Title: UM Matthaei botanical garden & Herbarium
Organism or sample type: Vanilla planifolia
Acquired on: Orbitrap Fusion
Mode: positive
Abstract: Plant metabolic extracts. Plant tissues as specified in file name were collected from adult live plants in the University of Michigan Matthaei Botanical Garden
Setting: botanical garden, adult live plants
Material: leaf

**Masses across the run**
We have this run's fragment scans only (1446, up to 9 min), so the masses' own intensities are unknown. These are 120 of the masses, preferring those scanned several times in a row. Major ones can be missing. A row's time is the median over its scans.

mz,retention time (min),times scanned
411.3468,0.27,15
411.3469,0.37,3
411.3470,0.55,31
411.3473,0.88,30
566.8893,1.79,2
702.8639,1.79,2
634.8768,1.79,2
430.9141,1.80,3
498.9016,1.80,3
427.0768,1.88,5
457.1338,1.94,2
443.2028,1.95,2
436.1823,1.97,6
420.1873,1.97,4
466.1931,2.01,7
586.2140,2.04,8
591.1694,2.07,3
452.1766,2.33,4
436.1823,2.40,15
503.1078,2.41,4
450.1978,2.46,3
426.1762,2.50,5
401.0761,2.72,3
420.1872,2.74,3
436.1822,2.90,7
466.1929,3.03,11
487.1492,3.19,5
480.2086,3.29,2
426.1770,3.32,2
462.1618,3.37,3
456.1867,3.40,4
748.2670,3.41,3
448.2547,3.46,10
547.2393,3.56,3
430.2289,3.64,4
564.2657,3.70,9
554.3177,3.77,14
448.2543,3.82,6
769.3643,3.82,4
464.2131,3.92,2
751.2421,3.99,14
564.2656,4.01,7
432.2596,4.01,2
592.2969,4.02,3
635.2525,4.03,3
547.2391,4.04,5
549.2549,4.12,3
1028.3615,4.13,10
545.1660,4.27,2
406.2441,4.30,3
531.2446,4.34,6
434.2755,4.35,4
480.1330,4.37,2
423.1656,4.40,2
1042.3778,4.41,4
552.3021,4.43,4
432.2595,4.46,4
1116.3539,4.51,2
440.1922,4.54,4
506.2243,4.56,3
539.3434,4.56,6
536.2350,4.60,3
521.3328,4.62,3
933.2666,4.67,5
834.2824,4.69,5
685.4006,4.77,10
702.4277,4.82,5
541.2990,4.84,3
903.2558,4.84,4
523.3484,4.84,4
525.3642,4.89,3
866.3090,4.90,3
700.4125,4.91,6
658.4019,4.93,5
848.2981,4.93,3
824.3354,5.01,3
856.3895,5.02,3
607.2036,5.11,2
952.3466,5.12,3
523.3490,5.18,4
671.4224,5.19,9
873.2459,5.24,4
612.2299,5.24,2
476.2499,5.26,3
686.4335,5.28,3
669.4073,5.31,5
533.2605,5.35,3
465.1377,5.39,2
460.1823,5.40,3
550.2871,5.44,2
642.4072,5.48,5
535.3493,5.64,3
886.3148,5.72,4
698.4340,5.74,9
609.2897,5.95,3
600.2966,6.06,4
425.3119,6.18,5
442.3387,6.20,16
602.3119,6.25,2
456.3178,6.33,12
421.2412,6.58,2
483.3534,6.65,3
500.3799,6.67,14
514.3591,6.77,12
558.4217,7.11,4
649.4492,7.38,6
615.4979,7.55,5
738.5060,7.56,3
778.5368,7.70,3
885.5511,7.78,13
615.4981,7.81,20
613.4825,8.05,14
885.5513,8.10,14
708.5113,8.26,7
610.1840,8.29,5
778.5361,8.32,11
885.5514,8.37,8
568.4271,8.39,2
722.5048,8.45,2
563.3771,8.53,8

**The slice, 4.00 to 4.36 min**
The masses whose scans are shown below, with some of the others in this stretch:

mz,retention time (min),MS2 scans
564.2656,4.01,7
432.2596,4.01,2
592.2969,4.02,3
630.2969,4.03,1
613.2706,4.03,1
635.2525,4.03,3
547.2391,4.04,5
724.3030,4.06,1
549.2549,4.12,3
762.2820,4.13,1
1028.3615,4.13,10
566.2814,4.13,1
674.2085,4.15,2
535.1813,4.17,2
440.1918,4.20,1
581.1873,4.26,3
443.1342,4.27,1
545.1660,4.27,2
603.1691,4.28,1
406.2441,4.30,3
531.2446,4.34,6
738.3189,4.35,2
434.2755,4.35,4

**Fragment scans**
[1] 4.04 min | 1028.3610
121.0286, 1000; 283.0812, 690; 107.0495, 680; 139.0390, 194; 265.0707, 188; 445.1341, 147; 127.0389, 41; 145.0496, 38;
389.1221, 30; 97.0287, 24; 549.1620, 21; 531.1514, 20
Likely formula C46H58O25 ([M+NH4]+, ion C46H62NO25+). Estimated probability 0.87.
Fragment ions: 445.1341 C19H25O12+; 283.0812 C13H15O7+; 265.0707 C13H13O6+; 139.0390 C7H7O3+; 127.0389 C6H7O3+; 121.0286 C7H5O2+; 107.0495 C7H7O+

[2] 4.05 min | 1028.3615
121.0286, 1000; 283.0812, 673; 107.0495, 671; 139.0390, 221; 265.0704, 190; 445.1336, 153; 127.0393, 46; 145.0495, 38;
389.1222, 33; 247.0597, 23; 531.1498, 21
Likely formula C46H58O25 ([M+NH4]+, ion C46H62NO25+). Estimated probability 0.87. Class: Organooxygen compounds.
Fragment ions: 445.1336 C19H25O12+; 283.0812 C13H15O7+; 265.0704 C13H13O6+; 139.0390 C7H7O3+; 127.0393 C6H7O3+; 121.0286 C7H5O2+; 107.0495 C7H7O+

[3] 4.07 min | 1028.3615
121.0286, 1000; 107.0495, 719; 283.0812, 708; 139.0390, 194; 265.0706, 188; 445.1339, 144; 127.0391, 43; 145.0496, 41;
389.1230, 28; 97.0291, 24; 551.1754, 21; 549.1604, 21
Likely formula C46H58O25 ([M+NH4]+, ion C46H62NO25+). Estimated probability 0.87.
Fragment ions: 445.1339 C19H25O12+; 283.0812 C13H15O7+; 265.0706 C13H13O6+; 145.0496 C6H9O4+; 139.0390 C7H7O3+; 127.0391 C6H7O3+; 121.0286 C7H5O2+; 107.0495 C7H7O+

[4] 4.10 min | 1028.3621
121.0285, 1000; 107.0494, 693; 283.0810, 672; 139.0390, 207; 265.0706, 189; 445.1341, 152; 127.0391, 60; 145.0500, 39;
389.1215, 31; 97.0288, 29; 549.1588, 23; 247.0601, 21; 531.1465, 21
Likely formula C46H58O25 ([M+NH4]+, ion C46H62NO25+). Estimated probability 0.87. Class: Organooxygen compounds.
Fragment ions: 445.1341 C19H25O12+; 283.0810 C13H15O7+; 265.0706 C13H13O6+; 139.0390 C7H7O3+; 127.0391 C6H7O3+; 121.0285 C7H5O2+; 107.0494 C7H7O+

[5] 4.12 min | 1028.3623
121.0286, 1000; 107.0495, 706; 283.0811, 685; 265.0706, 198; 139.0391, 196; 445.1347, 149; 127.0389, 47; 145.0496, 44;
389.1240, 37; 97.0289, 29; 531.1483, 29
Likely formula C46H58O25 ([M+NH4]+, ion C46H62NO25+). Estimated probability 0.87.
Fragment ions: 445.1347 C19H25O12+; 283.0811 C13H15O7+; 265.0706 C13H13O6+; 145.0496 C6H9O4+; 139.0391 C7H7O3+; 127.0389 C6H7O3+; 121.0286 C7H5O2+; 107.0495 C7H7O+

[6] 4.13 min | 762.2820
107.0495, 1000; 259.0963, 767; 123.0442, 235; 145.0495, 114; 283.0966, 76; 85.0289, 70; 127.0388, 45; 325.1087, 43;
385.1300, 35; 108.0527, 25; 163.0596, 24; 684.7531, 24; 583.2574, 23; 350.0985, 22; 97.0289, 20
Likely formula C33H44O19 ([M+NH4]+, ion C33H48NO19+). Estimated probability 0.99.
Fragment ions: 325.1087 C19H17O5+; 283.0966 C17H15O4+; 259.0963 C15H15O4+; 145.0495 C6H9O4+; 127.0388 C6H7O3+; 123.0442 C7H7O2+; 107.0495 C7H7O+; 85.0289 C4H5O2+

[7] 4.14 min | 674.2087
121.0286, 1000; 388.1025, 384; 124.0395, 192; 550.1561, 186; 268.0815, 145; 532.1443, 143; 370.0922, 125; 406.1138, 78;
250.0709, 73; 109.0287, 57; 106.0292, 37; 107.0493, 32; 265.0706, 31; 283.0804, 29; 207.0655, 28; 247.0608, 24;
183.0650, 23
Likely formula C32H35NO15 ([M+H]+, ion C32H36NO15+). Estimated probability 0.94.
Fragment ions: 550.1561 C25H28NO13+; 532.1443 C25H26NO12+; 406.1138 C19H20NO9+; 388.1025 C19H18NO8+; 370.0922 C19H16NO7+; 268.0815 C12H14NO6+; 250.0709 C12H12NO5+; 124.0395 C6H6NO2+; 121.0286 C7H5O2+; 109.0287 C6H5O2+

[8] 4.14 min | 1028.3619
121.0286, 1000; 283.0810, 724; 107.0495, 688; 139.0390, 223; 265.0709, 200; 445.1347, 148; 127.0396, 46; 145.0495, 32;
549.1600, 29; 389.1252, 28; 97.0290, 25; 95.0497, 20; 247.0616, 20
Likely formula C46H58O25 ([M+NH4]+, ion C46H62NO25+). Estimated probability 0.87. Class: Organooxygen compounds.
Fragment ions: 445.1347 C19H25O12+; 283.0810 C13H15O7+; 265.0709 C13H13O6+; 139.0390 C7H7O3+; 127.0396 C6H7O3+; 121.0286 C7H5O2+; 107.0495 C7H7O+

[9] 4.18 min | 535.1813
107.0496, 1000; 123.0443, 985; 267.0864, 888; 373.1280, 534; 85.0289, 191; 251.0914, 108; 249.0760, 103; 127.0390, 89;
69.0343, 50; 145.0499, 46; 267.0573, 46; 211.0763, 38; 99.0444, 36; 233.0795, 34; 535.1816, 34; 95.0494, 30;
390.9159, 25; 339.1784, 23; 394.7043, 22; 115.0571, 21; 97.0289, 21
The ion is C26H31O12+. Estimated probability 1.00. Class: Organooxygen compounds.
Fragment ions: 535.1816 C26H31O12+ precursor; 373.1280 C20H21O7+; 267.0864 C13H15O6+; 251.0914 C13H15O5+; 249.0760 C13H13O5+; 145.0499 C6H9O4+; 127.0390 C6H7O3+; 123.0443 C7H7O2+; 107.0496 C7H7O+; 85.0289 C4H5O2+; 69.0343 C4H5O+

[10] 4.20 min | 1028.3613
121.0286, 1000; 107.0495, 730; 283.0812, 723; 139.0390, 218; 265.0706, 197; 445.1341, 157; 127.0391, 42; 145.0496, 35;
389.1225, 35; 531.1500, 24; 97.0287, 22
Likely formula C46H58O25 ([M+NH4]+, ion C46H62NO25+). Estimated probability 0.87.
Fragment ions: 445.1341 C19H25O12+; 283.0812 C13H15O7+; 265.0706 C13H13O6+; 139.0390 C7H7O3+; 127.0391 C6H7O3+; 121.0286 C7H5O2+; 107.0495 C7H7O+

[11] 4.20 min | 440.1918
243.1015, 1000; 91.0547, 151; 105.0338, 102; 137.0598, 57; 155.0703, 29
Likely formula C21H26O9 ([M+NH4]+, ion C21H30NO9+). Estimated probability 0.90.
Fragment ions: 243.1015 C15H15O3+; 137.0598 C8H9O2+; 105.0338 C7H5O+; 91.0547 C7H7+

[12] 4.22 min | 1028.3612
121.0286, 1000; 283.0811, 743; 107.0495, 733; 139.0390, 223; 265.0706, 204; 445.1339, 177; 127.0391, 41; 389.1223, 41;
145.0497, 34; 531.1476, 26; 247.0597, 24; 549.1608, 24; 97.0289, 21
Likely formula C46H58O25 ([M+NH4]+, ion C46H62NO25+). Estimated probability 0.87.
Fragment ions: 445.1339 C19H25O12+; 389.1223 C20H21O8+; 283.0811 C13H15O7+; 265.0706 C13H13O6+; 139.0390 C7H7O3+; 127.0391 C6H7O3+; 121.0286 C7H5O2+; 107.0495 C7H7O+

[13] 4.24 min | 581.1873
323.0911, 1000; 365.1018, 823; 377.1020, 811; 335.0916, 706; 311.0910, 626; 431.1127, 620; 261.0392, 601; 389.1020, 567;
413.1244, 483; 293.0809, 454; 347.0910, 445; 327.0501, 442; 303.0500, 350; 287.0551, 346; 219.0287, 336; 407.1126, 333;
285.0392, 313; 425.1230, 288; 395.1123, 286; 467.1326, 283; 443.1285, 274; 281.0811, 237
Likely formula C27H32O14 ([M+H]+, ion C27H33O14+). Estimated probability 0.99.
Structure candidates for C27H32O14 [M+H]+, most likely first: O=C1CC(c2ccccc2)Oc2c1c(O)c(C1OC(CO)C(O)C(O)C1O)c(O)c2C1OC(CO)C(O)C(O)C1O, p=0.14; O=C(C=Cc1ccccc1)c1c(O)c(C2OC(CO)C(O)C(O)C2O)c(O)c(C2OC(CO)C(O)C(O)C2O)c1O (in silico), p=0.03; not listed, p=0.83
Fragment ions: 467.1326 C25H23O9+; 431.1127 C25H19O7+; 413.1244 C22H21O8+; 327.0501 C17H11O7+; 323.0911 C19H15O5+; 311.0910 C18H15O5+; 303.0500 C15H11O7+; 293.0809 C18H13O4+; 287.0551 C15H11O6+; 285.0392 C15H9O6+; 281.0811 C17H13O4+; 261.0392 C13H9O6+; 219.0287 C11H7O5+

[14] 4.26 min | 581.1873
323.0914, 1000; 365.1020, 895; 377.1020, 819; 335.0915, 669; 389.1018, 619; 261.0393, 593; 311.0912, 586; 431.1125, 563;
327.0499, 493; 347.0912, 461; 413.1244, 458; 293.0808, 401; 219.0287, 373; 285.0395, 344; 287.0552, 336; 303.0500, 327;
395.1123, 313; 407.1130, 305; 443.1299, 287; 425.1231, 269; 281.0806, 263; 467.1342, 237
Likely formula C27H32O14 ([M+H]+, ion C27H33O14+). Estimated probability 0.98.
Structure candidates for C27H32O14 [M+H]+, most likely first: O=C1CC(c2ccccc2)Oc2c1c(O)c(C1OC(CO)C(O)C(O)C1O)c(O)c2C1OC(CO)C(O)C(O)C1O, p=0.14; O=C(C=Cc1ccccc1)c1c(O)c(C2OC(CO)C(O)C(O)C2O)c(O)c(C2OC(CO)C(O)C(O)C2O)c1O (in silico), p=0.03; not listed, p=0.83
Fragment ions: 467.1342 C25H23O9+; 431.1125 C25H19O7+; 413.1244 C22H21O8+; 327.0499 C17H11O7+; 323.0914 C19H15O5+; 311.0912 C18H15O5+; 303.0500 C15H11O7+; 293.0808 C18H13O4+; 287.0552 C15H11O6+; 285.0395 C15H9O6+; 281.0806 C17H13O4+; 261.0393 C13H9O6+; 219.0287 C11H7O5+

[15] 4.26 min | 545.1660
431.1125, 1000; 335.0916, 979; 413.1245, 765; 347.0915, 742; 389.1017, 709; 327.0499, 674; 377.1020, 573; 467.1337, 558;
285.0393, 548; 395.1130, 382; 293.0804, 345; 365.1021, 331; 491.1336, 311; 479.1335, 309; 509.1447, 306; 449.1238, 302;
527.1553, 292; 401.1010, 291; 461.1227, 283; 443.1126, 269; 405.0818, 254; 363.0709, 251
Elutes with scan 13, and the two masses fit one molecule, C27H32O14, as [M+H]+ there and [M+H-2H2O]+ here. That would make the ion C27H29O12+.
Fragment ions: 527.1553 C27H27O11+ loss of H2O; 509.1447 C27H25O10+ loss of 2 H2O; 491.1336 C27H23O9+ loss of 3 H2O; 479.1335 C26H23O9+; 467.1337 C25H23O9+ loss of C2H6O3; 461.1227 C26H21O8+; 449.1238 C25H21O8+; 443.1126 C26H19O7+; 431.1125 C25H19O7+; 413.1245 C22H21O8+; 405.0818 C19H17O10+; 401.1010 C24H17O6+; 395.1130 C22H19O7+; 377.1020 C22H17O6+; 365.1021 C21H17O6+; 363.0709 C17H15O9+; 347.0915 C21H15O5+; 335.0916 C20H15O5+; 327.0499 C17H11O7+; 293.0804 C18H13O4+; 285.0393 C15H9O6+

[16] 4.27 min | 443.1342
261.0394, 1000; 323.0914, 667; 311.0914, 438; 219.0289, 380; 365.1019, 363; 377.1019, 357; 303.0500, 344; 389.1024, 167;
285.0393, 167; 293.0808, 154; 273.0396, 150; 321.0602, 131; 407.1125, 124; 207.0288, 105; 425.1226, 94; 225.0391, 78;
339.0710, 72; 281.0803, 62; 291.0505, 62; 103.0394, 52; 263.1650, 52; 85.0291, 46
Likely formula C23H22O9 ([M+H]+, ion C23H23O9+). Estimated probability 0.81.
Structure candidates for C23H22O9 [M+H]+, most likely first: O=C(c1ccc2ccccc2c1)c1c(O)cc(O)c(C2OC(CO)C(O)C(O)C2O)c1O, p=0.14; not listed, p=0.86
Fragment ions: 425.1226 C23H21O8+ loss of H2O; 407.1125 C23H19O7+ loss of 2 H2O; 389.1024 C23H17O6+ loss of 3 H2O; 377.1019 C22H17O6+; 365.1019 C21H17O6+ loss of C2H6O3; 339.0710 C15H15O9+; 323.0914 C19H15O5+; 321.0602 C15H13O8+; 311.0914 C18H15O5+; 303.0500 C15H11O7+; 293.0808 C18H13O4+; 291.0505 C14H11O7+; 285.0393 C15H9O6+; 281.0803 C17H13O4+; 273.0396 C14H9O6+; 261.0394 C13H9O6+; 225.0391 C10H9O6+; 219.0289 C11H7O5+; 207.0288 C10H7O5+; 103.0394 C4H7O3+; 85.0291 C4H5O2+

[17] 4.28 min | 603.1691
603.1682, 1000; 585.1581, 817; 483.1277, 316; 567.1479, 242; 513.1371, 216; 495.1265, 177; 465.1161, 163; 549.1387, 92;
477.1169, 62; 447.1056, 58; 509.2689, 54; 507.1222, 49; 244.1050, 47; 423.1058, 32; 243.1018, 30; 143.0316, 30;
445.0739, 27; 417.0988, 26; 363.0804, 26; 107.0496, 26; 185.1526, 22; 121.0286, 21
Elutes with scan 13, and together they fit one molecule, C27H32O14, as [M+H]+ there and [M+Na]+ here. So this ion is probably C27H32NaO14+.
Fragment ions: 603.1682 C27H32NaO14+ precursor; 585.1581 C27H30NaO13+ loss of H2O; 447.1056 C25H19O8+

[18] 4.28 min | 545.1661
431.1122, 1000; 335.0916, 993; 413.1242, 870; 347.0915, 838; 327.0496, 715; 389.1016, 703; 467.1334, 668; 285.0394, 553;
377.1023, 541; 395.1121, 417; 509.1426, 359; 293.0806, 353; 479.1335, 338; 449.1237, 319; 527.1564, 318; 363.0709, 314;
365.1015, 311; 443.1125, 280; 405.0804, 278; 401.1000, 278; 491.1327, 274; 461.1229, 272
Elutes with scan 13, and together they fit one molecule, C27H32O14, as [M+H]+ there and [M+H-2H2O]+ here. So this ion is probably C27H29O12+.
Fragment ions: 527.1564 C27H27O11+ loss of H2O; 509.1426 C27H25O10+ loss of 2 H2O; 491.1327 C27H23O9+ loss of 3 H2O; 479.1335 C26H23O9+; 467.1334 C25H23O9+ loss of C2H6O3; 461.1229 C26H21O8+; 449.1237 C25H21O8+; 443.1125 C26H19O7+; 431.1122 C25H19O7+; 413.1242 C22H21O8+; 405.0804 C19H17O10+; 395.1121 C22H19O7+; 377.1023 C22H17O6+; 365.1015 C21H17O6+; 363.0709 C17H15O9+; 347.0915 C21H15O5+; 335.0916 C20H15O5+; 327.0496 C17H11O7+; 293.0806 C18H13O4+; 285.0394 C15H9O6+

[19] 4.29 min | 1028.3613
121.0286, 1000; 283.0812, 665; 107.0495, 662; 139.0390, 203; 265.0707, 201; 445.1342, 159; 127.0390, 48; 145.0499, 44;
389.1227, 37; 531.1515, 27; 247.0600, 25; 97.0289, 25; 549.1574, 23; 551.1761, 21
Likely formula C46H58O25 ([M+NH4]+, ion C46H62NO25+). Estimated probability 0.87.
Fragment ions: 445.1342 C19H25O12+; 283.0812 C13H15O7+; 265.0707 C13H13O6+; 145.0499 C6H9O4+; 139.0390 C7H7O3+; 127.0390 C6H7O3+; 121.0286 C7H5O2+; 107.0495 C7H7O+

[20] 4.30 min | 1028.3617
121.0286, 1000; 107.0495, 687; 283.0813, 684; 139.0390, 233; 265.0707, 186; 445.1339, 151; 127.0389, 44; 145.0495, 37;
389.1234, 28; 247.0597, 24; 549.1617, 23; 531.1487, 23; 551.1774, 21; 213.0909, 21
Likely formula C46H58O25 ([M+NH4]+, ion C46H62NO25+). Estimated probability 0.87.
Fragment ions: 445.1339 C19H25O12+; 283.0813 C13H15O7+; 265.0707 C13H13O6+; 139.0390 C7H7O3+; 127.0389 C6H7O3+; 121.0286 C7H5O2+; 107.0495 C7H7O+

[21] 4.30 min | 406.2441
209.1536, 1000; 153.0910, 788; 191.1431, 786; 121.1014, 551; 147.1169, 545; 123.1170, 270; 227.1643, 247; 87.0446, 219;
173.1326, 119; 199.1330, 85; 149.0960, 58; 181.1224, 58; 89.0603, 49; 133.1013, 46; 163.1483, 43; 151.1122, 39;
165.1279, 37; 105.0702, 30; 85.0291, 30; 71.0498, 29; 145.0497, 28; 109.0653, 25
Likely formula C19H32O8 ([M+NH4]+, ion C19H36NO8+). Estimated probability 0.99.
Fragment ions: 227.1643 C13H23O3+; 209.1536 C13H21O2+; 199.1330 C11H19O3+; 191.1431 C13H19O+; 181.1224 C11H17O2+; 173.1326 C13H17+; 163.1483 C12H19+; 153.0910 C9H13O2+; 149.0960 C10H13O+; 147.1169 C11H15+; 133.1013 C10H13+; 123.1170 C9H15+; 121.1014 C9H13+; 89.0603 C4H9O2+; 87.0446 C4H7O2+

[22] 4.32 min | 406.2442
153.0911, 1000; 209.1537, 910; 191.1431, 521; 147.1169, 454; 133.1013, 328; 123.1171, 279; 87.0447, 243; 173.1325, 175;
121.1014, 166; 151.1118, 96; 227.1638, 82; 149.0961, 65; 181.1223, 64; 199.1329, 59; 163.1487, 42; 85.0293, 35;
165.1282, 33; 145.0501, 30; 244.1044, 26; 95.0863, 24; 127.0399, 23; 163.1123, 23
Likely formula C19H32O8 ([M+NH4]+, ion C19H36NO8+). Estimated probability 0.99.
Fragment ions: 227.1638 C13H23O3+; 209.1537 C13H21O2+; 199.1329 C11H19O3+; 191.1431 C13H19O+; 181.1223 C11H17O2+; 173.1325 C13H17+; 163.1487 C12H19+; 153.0911 C9H13O2+; 151.1118 C10H15O+; 149.0961 C10H13O+; 147.1169 C11H15+; 133.1013 C10H13+; 123.1171 C9H15+; 121.1014 C9H13+; 87.0447 C4H7O2+

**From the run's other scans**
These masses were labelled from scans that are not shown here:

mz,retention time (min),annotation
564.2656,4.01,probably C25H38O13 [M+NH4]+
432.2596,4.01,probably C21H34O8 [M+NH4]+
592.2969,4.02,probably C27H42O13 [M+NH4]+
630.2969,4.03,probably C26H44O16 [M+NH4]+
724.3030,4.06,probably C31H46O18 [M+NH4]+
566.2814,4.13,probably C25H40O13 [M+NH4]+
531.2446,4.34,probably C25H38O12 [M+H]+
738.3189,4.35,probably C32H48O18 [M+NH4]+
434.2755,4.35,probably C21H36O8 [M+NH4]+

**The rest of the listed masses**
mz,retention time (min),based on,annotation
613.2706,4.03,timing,probably [M+H]+ of the molecule that gives 630.2969 (C26H44O16)
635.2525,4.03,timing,probably [M+Na]+ of the molecule that gives 630.2969 (C26H44O16)
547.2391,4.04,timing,probably [M+H]+ of the molecule that gives 564.2656 (C25H38O13)
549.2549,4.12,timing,probably [M+H]+ of the molecule that gives 566.2814 (C25H40O13)
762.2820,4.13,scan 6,probably C33H44O19 [M+NH4]+
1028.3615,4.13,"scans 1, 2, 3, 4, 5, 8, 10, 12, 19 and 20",probably C46H58O25 [M+NH4]+
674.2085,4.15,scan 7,probably C32H35NO15 [M+H]+
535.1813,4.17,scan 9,C26H31O12+
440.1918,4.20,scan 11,probably C21H26O9 [M+NH4]+
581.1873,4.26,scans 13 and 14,probably C27H32O14 [M+H]+
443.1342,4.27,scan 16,probably C23H22O9 [M+H]+
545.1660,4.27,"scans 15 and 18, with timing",probably [M+H-2H2O]+ of the molecule that gives 581.1873 (C27H32O14)
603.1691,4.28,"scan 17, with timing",probably [M+Na]+ of the molecule that gives 581.1873 (C27H32O14)
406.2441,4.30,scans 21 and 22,probably C19H32O8 [M+NH4]+

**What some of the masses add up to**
- At 4.01 min, 2 masses probably come from one molecule, C25H38O13: 564.2656 [M+NH4]+ and 547.2391 [M+H]+.
- At 4.03 min, 3 masses probably come from one molecule, C26H44O16: 630.2969 [M+NH4]+, 613.2706 [M+H]+ and 635.2525 [M+Na]+.
- At 4.13 min, 2 masses probably come from one molecule, C25H40O13: 566.2814 [M+NH4]+ and 549.2549 [M+H]+.
- At 4.26 min, 3 masses probably come from one molecule, C27H32O14: 581.1873 [M+H]+, 603.1691 [M+Na]+ and 545.1660 [M+H-2H2O]+.